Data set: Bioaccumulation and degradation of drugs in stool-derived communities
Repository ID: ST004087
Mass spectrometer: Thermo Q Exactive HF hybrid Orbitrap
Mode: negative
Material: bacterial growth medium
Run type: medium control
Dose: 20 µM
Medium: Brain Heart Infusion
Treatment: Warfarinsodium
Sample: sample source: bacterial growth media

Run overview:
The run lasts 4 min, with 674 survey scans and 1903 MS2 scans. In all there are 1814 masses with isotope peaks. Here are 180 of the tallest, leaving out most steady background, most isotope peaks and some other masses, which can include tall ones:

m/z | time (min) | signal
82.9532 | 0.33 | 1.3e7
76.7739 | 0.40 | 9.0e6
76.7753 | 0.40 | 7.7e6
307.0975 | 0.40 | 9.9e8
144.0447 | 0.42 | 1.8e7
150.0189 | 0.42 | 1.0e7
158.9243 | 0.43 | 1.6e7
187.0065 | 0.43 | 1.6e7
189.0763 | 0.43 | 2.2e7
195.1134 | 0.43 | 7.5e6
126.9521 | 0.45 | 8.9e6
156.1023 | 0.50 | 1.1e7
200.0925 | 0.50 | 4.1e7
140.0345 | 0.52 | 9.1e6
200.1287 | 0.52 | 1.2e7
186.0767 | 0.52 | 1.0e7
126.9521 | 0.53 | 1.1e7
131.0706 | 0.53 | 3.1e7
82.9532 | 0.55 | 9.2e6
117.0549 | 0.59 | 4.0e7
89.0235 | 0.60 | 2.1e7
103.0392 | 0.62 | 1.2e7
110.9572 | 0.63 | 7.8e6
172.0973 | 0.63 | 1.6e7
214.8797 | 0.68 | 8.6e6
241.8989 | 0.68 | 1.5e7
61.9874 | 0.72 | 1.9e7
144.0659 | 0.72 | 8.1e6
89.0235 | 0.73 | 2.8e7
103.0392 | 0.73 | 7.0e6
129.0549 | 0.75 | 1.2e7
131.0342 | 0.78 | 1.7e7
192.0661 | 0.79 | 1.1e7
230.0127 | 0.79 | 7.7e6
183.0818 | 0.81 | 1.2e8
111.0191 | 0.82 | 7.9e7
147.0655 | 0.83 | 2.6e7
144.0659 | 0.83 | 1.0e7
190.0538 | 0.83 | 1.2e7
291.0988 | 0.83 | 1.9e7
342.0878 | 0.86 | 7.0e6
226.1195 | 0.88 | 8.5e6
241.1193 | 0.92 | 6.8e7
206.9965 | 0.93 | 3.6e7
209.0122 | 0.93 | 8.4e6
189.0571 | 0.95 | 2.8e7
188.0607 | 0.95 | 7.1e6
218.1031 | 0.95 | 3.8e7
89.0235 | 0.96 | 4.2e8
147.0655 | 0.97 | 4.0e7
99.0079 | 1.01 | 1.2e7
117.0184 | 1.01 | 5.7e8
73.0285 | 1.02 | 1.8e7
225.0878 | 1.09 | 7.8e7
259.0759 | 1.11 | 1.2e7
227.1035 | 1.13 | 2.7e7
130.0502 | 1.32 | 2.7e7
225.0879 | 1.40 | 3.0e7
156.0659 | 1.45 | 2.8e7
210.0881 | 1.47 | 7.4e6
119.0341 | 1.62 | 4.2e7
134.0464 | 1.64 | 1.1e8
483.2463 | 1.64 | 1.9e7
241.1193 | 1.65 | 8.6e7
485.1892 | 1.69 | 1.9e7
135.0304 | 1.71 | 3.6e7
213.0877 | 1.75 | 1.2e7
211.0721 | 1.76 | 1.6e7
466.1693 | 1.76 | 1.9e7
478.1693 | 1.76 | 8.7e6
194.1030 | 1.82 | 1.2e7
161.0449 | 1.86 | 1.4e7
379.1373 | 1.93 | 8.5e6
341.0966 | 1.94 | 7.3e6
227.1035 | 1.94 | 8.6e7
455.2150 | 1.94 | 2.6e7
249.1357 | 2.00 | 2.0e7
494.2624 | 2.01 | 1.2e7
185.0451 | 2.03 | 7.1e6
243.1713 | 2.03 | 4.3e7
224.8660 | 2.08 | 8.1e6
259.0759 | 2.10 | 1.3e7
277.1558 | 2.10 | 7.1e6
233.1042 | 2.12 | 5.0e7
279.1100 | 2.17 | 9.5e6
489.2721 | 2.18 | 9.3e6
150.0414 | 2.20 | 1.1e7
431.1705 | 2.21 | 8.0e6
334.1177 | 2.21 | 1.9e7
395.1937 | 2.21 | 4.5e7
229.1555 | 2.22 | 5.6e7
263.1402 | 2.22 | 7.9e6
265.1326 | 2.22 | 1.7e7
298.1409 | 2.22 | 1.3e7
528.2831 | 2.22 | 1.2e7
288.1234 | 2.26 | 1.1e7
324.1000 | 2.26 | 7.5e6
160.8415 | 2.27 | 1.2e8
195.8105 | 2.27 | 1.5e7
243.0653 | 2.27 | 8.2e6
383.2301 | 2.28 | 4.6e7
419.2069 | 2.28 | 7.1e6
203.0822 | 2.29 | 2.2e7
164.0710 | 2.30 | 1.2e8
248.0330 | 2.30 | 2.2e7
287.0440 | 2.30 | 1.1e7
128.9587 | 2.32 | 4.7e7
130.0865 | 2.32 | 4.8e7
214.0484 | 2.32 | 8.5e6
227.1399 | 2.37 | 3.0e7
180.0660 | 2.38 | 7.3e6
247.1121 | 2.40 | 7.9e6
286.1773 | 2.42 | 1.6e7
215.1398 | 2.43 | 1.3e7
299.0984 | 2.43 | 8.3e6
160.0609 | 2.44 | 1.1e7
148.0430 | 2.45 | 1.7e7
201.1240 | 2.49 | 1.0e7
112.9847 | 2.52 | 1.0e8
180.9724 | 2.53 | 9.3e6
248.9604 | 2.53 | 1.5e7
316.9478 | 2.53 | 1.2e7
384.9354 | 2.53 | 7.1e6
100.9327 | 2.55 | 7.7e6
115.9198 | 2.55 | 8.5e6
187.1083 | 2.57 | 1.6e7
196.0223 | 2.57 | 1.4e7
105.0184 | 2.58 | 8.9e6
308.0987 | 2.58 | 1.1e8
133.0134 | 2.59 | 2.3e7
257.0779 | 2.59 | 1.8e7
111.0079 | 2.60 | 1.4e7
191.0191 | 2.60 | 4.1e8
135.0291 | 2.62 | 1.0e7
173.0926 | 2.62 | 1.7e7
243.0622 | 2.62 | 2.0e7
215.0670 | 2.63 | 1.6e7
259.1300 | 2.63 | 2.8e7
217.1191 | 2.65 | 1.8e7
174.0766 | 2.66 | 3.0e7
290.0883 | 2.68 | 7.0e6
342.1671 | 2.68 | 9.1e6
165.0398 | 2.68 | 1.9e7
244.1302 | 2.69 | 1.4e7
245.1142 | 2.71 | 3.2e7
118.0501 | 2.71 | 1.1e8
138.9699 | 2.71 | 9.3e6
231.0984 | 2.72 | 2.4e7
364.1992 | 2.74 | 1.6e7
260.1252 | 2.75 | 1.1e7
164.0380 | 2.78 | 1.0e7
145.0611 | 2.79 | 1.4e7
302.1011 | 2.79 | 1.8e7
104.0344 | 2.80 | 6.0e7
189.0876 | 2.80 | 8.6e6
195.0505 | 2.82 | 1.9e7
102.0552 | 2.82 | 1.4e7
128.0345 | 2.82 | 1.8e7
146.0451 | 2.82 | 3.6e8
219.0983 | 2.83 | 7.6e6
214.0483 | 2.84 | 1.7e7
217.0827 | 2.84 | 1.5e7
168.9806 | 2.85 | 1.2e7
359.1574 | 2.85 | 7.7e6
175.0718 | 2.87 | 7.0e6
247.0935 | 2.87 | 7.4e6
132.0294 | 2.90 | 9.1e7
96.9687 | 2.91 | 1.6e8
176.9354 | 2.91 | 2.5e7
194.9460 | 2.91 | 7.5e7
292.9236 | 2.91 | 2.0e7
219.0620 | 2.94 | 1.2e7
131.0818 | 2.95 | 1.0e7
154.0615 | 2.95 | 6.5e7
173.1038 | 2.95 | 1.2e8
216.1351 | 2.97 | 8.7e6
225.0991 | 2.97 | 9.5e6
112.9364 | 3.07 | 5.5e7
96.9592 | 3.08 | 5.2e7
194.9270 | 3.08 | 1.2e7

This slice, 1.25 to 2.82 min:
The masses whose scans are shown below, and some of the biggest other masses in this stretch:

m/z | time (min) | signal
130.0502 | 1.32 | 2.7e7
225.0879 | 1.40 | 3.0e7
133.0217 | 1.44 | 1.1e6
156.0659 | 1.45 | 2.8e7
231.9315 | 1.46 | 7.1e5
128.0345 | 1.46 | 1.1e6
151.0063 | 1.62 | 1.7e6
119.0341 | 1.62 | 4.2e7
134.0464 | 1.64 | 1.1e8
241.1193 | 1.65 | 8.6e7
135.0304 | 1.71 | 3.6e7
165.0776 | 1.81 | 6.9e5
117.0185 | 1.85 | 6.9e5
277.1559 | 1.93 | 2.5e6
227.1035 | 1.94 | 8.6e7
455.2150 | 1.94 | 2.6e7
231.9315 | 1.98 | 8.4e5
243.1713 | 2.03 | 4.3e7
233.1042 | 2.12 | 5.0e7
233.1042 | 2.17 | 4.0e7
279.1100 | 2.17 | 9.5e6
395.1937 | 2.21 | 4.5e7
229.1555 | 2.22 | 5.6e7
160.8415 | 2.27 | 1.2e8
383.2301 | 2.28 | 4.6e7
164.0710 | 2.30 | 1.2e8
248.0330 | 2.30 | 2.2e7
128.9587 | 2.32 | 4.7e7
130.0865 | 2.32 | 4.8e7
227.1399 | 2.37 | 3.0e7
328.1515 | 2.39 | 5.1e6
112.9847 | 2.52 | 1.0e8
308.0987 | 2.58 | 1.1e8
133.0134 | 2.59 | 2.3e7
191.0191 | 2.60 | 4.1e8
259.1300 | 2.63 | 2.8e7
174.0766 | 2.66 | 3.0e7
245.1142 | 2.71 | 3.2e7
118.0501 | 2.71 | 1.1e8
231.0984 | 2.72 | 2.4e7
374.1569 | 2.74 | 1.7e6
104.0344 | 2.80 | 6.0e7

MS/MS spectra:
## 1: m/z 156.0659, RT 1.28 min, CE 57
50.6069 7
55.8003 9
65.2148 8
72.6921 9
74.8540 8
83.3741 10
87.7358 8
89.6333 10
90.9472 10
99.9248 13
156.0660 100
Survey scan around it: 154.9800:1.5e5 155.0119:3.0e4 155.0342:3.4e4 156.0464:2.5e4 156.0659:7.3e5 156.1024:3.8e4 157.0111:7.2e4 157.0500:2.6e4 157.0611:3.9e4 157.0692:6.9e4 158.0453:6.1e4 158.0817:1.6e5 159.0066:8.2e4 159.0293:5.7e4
Best ion formula, uncertain: C7H10NO3-. This scan alone may not settle the call.

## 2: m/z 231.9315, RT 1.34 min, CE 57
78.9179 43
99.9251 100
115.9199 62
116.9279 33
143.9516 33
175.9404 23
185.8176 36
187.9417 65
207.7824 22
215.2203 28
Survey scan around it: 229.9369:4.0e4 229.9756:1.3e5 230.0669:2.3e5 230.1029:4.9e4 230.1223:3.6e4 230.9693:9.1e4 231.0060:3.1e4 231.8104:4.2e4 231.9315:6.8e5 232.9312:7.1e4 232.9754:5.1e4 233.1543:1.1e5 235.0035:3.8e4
Likely inorganic or metal-containing ion. Confidence 0.80.

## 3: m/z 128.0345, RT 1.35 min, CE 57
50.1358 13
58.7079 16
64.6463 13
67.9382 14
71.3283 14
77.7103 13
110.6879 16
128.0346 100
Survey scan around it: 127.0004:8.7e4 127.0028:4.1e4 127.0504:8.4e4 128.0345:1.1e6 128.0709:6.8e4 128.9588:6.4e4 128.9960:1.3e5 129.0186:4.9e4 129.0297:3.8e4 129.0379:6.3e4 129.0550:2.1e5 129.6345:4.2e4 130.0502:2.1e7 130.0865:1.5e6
Best ion formula, uncertain: C5H6NO3-. This scan alone may not settle the call.

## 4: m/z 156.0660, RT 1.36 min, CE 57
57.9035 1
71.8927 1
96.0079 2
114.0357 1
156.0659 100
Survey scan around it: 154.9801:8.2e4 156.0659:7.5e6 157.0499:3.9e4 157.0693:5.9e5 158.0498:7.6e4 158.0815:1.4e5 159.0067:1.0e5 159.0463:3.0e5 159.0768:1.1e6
Best ion formula, uncertain: C7H10NO3-.

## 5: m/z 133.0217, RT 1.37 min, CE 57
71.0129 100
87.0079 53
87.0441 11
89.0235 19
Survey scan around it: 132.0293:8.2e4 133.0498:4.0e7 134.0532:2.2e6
No confident match or formula. The spectrum may be mixed.

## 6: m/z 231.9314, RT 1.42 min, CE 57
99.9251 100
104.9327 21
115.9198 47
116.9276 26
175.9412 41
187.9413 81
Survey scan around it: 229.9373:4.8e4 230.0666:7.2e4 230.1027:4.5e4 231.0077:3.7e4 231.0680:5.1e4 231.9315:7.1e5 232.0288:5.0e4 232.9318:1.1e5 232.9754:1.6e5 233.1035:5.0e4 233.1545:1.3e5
Likely inorganic or metal-containing ion. Confidence 0.80.

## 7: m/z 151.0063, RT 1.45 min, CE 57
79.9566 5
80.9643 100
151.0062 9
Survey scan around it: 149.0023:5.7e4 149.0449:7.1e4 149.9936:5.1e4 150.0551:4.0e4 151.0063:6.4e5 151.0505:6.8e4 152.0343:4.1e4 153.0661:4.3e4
[M-H]- of C4H8O4S, probably 3-oxobutane-1-sulfonic acid, CC(=O)CCS(=O)(=O)O. Confidence 0.71. Class: Organic sulfonic acids and derivatives.
Structure candidates for C4H8O4S [M-H]-, most likely first: 3-oxobutane-1-sulfonic acid, CC(=O)CCS(=O)(=O)O (0.71); something else (0.29)

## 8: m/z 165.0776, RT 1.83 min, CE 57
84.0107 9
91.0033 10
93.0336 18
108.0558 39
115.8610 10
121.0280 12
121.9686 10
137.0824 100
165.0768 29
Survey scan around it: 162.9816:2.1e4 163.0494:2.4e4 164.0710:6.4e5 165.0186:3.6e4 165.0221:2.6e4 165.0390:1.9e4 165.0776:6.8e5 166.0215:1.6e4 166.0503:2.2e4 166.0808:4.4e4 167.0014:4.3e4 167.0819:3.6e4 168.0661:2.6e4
Ion C7H9N4O-, likely [M-H]- of C7H10N4O; structure open. Confidence 0.96.
Structure candidates for C7H10N4O [M-H]-, most likely first: 4-amino-5-formamidomethyl-2-methylpyrimidine, Cc1ncc(CNC=O)c(N)n1 (0.51); something else (0.49)

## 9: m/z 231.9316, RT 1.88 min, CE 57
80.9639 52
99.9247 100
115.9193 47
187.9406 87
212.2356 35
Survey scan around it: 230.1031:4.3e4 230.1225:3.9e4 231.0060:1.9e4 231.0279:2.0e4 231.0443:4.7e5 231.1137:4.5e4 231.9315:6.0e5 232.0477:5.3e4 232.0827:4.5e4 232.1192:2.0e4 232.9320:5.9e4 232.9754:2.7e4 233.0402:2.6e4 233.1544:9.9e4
Likely inorganic or metal-containing ion. Confidence 0.65.

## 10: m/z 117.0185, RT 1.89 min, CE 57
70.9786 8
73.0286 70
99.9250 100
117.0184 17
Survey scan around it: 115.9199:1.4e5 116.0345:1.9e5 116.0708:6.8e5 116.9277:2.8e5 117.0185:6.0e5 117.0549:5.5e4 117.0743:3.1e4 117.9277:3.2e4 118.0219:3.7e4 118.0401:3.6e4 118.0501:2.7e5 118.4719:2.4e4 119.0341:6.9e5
Mass differences fit CO2 to 73.0286. The ion is C4H5O4-. This scan alone may not settle the call.

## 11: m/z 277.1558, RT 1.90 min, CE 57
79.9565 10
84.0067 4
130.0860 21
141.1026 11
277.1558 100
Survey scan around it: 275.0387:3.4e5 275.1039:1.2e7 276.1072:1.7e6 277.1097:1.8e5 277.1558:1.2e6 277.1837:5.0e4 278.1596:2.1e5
Tentatively H-Phe-Leu-OH, CC(C)CC(NC(=O)C(N)Cc1ccccc1)C(=O)O or a related isomer (C15H22N2O3, [M-H]-). Confidence 0.59. Class: Carboxylic acids and derivatives.
Structure candidates for C15H22N2O3 [M-H]-, most likely first: H-Phe-Leu-OH, CC(C)CC(NC(=O)C(N)Cc1ccccc1)C(=O)O (0.15); Phenylalanylisoleucine, CCC(C)C(NC(=O)C(N)Cc1ccccc1)C(=O)O (0.13); something else (0.72)

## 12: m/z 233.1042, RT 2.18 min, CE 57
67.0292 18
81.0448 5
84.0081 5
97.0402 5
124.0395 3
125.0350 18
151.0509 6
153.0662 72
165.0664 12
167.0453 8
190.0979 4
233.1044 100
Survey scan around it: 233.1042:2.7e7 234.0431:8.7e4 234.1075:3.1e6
[M-H]- of Cyclo(his-pro) (C11H14N4O2); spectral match. C1(Cc2cnc[nH]2)NC(=O)C2CCCN2C1=O

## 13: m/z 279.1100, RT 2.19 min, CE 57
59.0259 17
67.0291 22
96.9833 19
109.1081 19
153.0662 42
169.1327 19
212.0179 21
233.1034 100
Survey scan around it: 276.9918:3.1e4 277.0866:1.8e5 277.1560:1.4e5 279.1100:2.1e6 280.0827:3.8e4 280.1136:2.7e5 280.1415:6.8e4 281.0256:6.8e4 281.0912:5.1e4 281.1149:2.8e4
Comes out with scan 12, and together they fit one molecule, C11H14N4O2, as [M-H]- there and [M+HCOO]- here. That would make the ion C12H15N4O4-.

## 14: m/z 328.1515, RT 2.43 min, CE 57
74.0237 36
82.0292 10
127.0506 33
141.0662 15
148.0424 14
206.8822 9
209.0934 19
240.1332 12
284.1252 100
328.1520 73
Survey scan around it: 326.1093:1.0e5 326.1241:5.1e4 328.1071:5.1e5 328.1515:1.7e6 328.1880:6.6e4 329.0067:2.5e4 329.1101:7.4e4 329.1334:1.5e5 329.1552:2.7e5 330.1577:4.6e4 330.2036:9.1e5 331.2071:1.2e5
Ion C14H22N3O6-, likely [M-H]- of C14H23N3O6; structure open. Confidence 0.99. Class: Polypeptides.
Structure candidates for C14H23N3O6 [M-H]-, most likely first: CC(C)C(NC(=O)C1CCC(=O)N1)C(=O)NC(C(=O)O)C(C)O (in silico) (0.16); something else (0.84)

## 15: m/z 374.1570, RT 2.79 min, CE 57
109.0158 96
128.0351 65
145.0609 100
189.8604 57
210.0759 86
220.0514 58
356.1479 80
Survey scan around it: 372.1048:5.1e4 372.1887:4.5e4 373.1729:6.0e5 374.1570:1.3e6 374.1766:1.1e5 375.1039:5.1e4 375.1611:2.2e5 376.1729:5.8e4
Ion C15H24N3O8-, likely [M-H]- of C15H25N3O8; structure open. Confidence 0.97.
Structure candidates for C15H25N3O8 [M-H]-, most likely first: Glu-Asp-Ile, CCC(C)C(NC(=O)C(CC(=O)O)NC(=O)C(N)CCC(=O)O)C(=O)O (0.06); Glu-Asp-Leu, CC(C)CC(NC(=O)C(CC(=O)O)NC(=O)C(N)CCC(=O)O)C(=O)O (0.06); something else (0.88)

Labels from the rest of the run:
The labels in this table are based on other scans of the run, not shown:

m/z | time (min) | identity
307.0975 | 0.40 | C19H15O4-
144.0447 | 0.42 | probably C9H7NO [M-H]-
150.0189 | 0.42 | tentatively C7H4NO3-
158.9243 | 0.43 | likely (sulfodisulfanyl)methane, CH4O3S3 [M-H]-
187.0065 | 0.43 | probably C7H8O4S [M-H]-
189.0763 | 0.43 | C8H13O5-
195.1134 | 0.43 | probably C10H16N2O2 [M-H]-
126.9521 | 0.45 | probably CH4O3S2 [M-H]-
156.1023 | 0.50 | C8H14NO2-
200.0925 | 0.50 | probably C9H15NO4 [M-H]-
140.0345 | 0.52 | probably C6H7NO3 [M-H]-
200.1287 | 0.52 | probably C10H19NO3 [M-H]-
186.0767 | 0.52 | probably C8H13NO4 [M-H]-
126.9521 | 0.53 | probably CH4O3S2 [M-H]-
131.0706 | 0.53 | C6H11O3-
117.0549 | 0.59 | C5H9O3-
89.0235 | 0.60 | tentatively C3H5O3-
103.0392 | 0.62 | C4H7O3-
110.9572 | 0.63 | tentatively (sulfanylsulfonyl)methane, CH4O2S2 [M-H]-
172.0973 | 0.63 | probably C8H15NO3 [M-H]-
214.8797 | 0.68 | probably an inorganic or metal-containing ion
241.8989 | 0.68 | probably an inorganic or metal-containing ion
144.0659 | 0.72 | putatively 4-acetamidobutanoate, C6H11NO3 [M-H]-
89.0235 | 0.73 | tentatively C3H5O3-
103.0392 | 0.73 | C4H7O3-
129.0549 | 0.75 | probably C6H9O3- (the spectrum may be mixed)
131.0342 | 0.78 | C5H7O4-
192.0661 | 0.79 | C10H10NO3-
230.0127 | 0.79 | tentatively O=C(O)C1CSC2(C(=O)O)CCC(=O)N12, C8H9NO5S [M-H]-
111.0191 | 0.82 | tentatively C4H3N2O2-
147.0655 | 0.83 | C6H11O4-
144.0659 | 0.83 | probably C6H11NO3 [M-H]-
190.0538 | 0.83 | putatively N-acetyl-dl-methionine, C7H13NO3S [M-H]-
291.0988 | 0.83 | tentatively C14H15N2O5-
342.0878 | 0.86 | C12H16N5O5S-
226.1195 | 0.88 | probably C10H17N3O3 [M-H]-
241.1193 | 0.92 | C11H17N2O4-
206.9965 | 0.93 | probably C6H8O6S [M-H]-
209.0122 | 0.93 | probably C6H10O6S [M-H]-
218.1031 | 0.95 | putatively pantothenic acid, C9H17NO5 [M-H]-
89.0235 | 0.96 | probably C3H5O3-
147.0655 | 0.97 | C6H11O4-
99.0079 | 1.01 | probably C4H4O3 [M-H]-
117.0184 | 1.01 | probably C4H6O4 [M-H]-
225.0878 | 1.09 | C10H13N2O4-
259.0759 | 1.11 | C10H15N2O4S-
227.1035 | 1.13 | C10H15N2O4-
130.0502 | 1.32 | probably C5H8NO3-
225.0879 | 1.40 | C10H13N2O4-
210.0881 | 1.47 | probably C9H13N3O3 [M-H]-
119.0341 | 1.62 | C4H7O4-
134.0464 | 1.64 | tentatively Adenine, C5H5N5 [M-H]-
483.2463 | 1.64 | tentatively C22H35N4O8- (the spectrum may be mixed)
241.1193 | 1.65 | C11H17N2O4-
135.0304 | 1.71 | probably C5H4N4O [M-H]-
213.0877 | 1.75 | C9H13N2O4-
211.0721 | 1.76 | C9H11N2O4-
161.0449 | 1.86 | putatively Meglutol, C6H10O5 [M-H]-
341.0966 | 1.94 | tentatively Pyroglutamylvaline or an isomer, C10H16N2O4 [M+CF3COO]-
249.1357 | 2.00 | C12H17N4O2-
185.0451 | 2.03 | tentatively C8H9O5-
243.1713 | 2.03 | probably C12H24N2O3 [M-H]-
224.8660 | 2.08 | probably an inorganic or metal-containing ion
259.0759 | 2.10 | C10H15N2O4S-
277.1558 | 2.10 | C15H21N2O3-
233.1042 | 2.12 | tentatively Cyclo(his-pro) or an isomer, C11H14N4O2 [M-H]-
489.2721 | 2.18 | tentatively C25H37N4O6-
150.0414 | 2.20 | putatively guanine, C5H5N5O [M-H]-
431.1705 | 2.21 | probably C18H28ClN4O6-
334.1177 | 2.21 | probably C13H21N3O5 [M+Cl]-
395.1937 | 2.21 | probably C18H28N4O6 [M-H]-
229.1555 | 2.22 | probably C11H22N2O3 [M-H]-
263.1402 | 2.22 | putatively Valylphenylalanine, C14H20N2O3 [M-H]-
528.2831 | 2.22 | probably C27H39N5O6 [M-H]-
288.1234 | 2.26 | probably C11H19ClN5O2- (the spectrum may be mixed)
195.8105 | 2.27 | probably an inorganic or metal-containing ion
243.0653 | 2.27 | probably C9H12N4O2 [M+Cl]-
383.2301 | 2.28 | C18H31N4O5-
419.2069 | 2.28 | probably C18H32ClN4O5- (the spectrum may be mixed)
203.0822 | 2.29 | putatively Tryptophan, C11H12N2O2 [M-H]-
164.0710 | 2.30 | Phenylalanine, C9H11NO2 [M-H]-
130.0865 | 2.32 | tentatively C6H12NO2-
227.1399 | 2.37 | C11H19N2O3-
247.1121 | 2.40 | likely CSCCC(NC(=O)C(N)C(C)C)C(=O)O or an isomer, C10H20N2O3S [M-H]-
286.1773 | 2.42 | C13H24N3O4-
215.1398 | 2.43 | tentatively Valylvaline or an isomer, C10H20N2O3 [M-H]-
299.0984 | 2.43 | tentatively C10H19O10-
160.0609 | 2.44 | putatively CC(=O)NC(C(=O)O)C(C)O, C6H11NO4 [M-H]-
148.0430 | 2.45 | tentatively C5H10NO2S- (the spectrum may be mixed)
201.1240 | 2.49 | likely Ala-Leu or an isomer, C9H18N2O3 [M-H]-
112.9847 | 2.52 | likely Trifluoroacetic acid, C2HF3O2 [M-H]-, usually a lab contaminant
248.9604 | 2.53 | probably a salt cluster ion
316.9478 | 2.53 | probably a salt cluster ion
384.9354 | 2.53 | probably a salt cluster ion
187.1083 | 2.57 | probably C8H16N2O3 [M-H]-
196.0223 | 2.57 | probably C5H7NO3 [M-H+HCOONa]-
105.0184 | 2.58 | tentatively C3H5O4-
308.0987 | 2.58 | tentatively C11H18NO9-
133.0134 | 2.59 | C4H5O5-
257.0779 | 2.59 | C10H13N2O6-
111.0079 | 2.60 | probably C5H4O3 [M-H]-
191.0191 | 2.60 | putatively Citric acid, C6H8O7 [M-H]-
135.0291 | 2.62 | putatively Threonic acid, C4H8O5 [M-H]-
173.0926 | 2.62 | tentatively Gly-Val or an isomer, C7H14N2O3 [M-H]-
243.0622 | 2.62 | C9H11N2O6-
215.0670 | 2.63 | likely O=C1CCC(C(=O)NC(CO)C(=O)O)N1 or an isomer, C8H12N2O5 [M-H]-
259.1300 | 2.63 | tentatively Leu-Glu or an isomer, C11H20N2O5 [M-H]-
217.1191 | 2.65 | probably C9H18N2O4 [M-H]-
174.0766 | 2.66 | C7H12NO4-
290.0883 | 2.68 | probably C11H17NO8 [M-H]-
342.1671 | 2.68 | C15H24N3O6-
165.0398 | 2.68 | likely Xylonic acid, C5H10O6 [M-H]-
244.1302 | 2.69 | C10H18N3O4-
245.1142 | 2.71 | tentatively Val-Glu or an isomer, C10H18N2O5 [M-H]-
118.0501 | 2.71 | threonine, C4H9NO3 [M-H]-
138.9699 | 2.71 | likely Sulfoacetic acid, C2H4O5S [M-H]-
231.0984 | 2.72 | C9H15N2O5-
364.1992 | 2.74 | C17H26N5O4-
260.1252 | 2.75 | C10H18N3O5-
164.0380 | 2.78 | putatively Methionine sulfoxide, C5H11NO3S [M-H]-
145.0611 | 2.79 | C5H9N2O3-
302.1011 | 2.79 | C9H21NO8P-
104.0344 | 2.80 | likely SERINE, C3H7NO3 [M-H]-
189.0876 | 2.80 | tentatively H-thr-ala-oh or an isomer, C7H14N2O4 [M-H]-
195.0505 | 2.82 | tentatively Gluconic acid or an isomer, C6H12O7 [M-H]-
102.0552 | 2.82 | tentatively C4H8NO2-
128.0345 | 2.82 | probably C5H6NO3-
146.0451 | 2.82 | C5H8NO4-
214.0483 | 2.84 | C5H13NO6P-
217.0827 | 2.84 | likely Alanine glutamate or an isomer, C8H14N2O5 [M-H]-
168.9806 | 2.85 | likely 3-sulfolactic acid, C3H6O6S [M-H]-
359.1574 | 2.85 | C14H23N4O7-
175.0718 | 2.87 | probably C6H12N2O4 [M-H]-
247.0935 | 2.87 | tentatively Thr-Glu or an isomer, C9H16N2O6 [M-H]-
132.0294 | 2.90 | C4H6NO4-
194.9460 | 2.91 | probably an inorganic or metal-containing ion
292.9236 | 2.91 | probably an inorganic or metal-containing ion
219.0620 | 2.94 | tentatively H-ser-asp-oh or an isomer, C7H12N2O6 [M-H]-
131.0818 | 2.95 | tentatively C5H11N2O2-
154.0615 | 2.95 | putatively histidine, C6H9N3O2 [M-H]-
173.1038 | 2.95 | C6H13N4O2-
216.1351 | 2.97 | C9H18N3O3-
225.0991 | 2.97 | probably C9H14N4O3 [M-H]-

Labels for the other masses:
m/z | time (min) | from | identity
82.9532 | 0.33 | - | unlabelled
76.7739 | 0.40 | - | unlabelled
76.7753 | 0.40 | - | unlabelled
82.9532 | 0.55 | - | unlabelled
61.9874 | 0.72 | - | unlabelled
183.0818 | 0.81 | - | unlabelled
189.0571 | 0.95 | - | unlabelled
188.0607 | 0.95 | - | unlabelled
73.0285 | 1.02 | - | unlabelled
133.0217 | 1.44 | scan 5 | unlabelled
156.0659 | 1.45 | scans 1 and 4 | tentatively C7H10NO3-
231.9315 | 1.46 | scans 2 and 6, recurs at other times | probably an inorganic or metal-containing ion (perhaps background, or a peak's tail)
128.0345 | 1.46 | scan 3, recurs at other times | tentatively C5H6NO3- (perhaps background, or a peak's tail)
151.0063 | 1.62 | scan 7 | likely 3-oxobutane-1-sulfonic acid, C4H8O4S [M-H]-
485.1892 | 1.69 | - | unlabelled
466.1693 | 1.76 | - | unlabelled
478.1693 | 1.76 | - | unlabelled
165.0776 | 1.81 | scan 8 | probably C7H10N4O [M-H]-
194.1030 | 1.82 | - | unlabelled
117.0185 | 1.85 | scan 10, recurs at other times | probably C4H5O4- (perhaps background, or a peak's tail)
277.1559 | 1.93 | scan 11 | tentatively H-Phe-Leu-OH or an isomer, C15H22N2O3 [M-H]-
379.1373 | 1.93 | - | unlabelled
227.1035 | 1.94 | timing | probably [M-H]- of the molecule that gives 341.0966 (tentatively Pyroglutamylvaline or an isomer)
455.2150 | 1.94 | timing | probably [2M-H]- of the molecule that gives 341.0966 (tentatively Pyroglutamylvaline or an isomer)
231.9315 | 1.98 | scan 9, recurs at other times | probably an inorganic or metal-containing ion (perhaps background, or a peak's tail)
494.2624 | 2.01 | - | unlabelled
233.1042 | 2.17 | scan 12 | putatively Cyclo(his-pro), C11H14N4O2 [M-H]-
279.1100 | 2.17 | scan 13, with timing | probably [M+HCOO]- of the molecule that gives 233.1042 (putatively Cyclo(his-pro))
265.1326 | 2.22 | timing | probably [M+Cl]- of the molecule that gives 229.1555 (C11H22N2O3)
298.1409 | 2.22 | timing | probably [M-H]- of the molecule that gives 334.1177 (C13H21N3O5)
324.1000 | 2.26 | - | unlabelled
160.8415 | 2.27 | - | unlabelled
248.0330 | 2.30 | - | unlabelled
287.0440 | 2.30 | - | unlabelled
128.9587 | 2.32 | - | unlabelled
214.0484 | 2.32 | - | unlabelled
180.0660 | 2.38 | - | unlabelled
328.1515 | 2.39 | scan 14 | probably C14H23N3O6 [M-H]-
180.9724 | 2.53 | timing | probably [M-H+HCOONa]- of the molecule that gives 112.9847 (likely Trifluoroacetic acid), usually a lab contaminant
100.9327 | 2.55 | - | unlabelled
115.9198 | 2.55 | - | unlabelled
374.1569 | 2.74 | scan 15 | probably C15H25N3O8 [M-H]-
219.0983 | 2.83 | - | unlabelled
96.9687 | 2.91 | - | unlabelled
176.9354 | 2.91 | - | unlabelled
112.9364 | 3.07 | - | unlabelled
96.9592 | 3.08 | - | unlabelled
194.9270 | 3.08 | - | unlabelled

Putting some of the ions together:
- At 1.94 min, 3 masses probably come from one molecule, tentatively Pyroglutamylvaline or an isomer (C10H16N2O4): 341.0966 [M+CF3COO]-, 227.1035 [M-H]- and 455.2150 [2M-H]-.
- At 2.17 min, 2 masses probably come from one molecule, putatively Cyclo(his-pro) (C11H14N4O2): 233.1042 [M-H]- and 279.1100 [M+HCOO]-.
- At 2.21 min, 2 masses probably come from one molecule, C13H21N3O5: 334.1177 [M+Cl]- and 298.1409 [M-H]-.
- At 2.22 min, 2 masses probably come from one molecule, C11H22N2O3: 229.1555 [M-H]- and 265.1326 [M+Cl]-.
- At 2.52 min, 2 masses probably come from one molecule, likely Trifluoroacetic acid (C2HF3O2), usually a lab contaminant: 112.9847 [M-H]- and 180.9724 [M-H+HCOONa]-.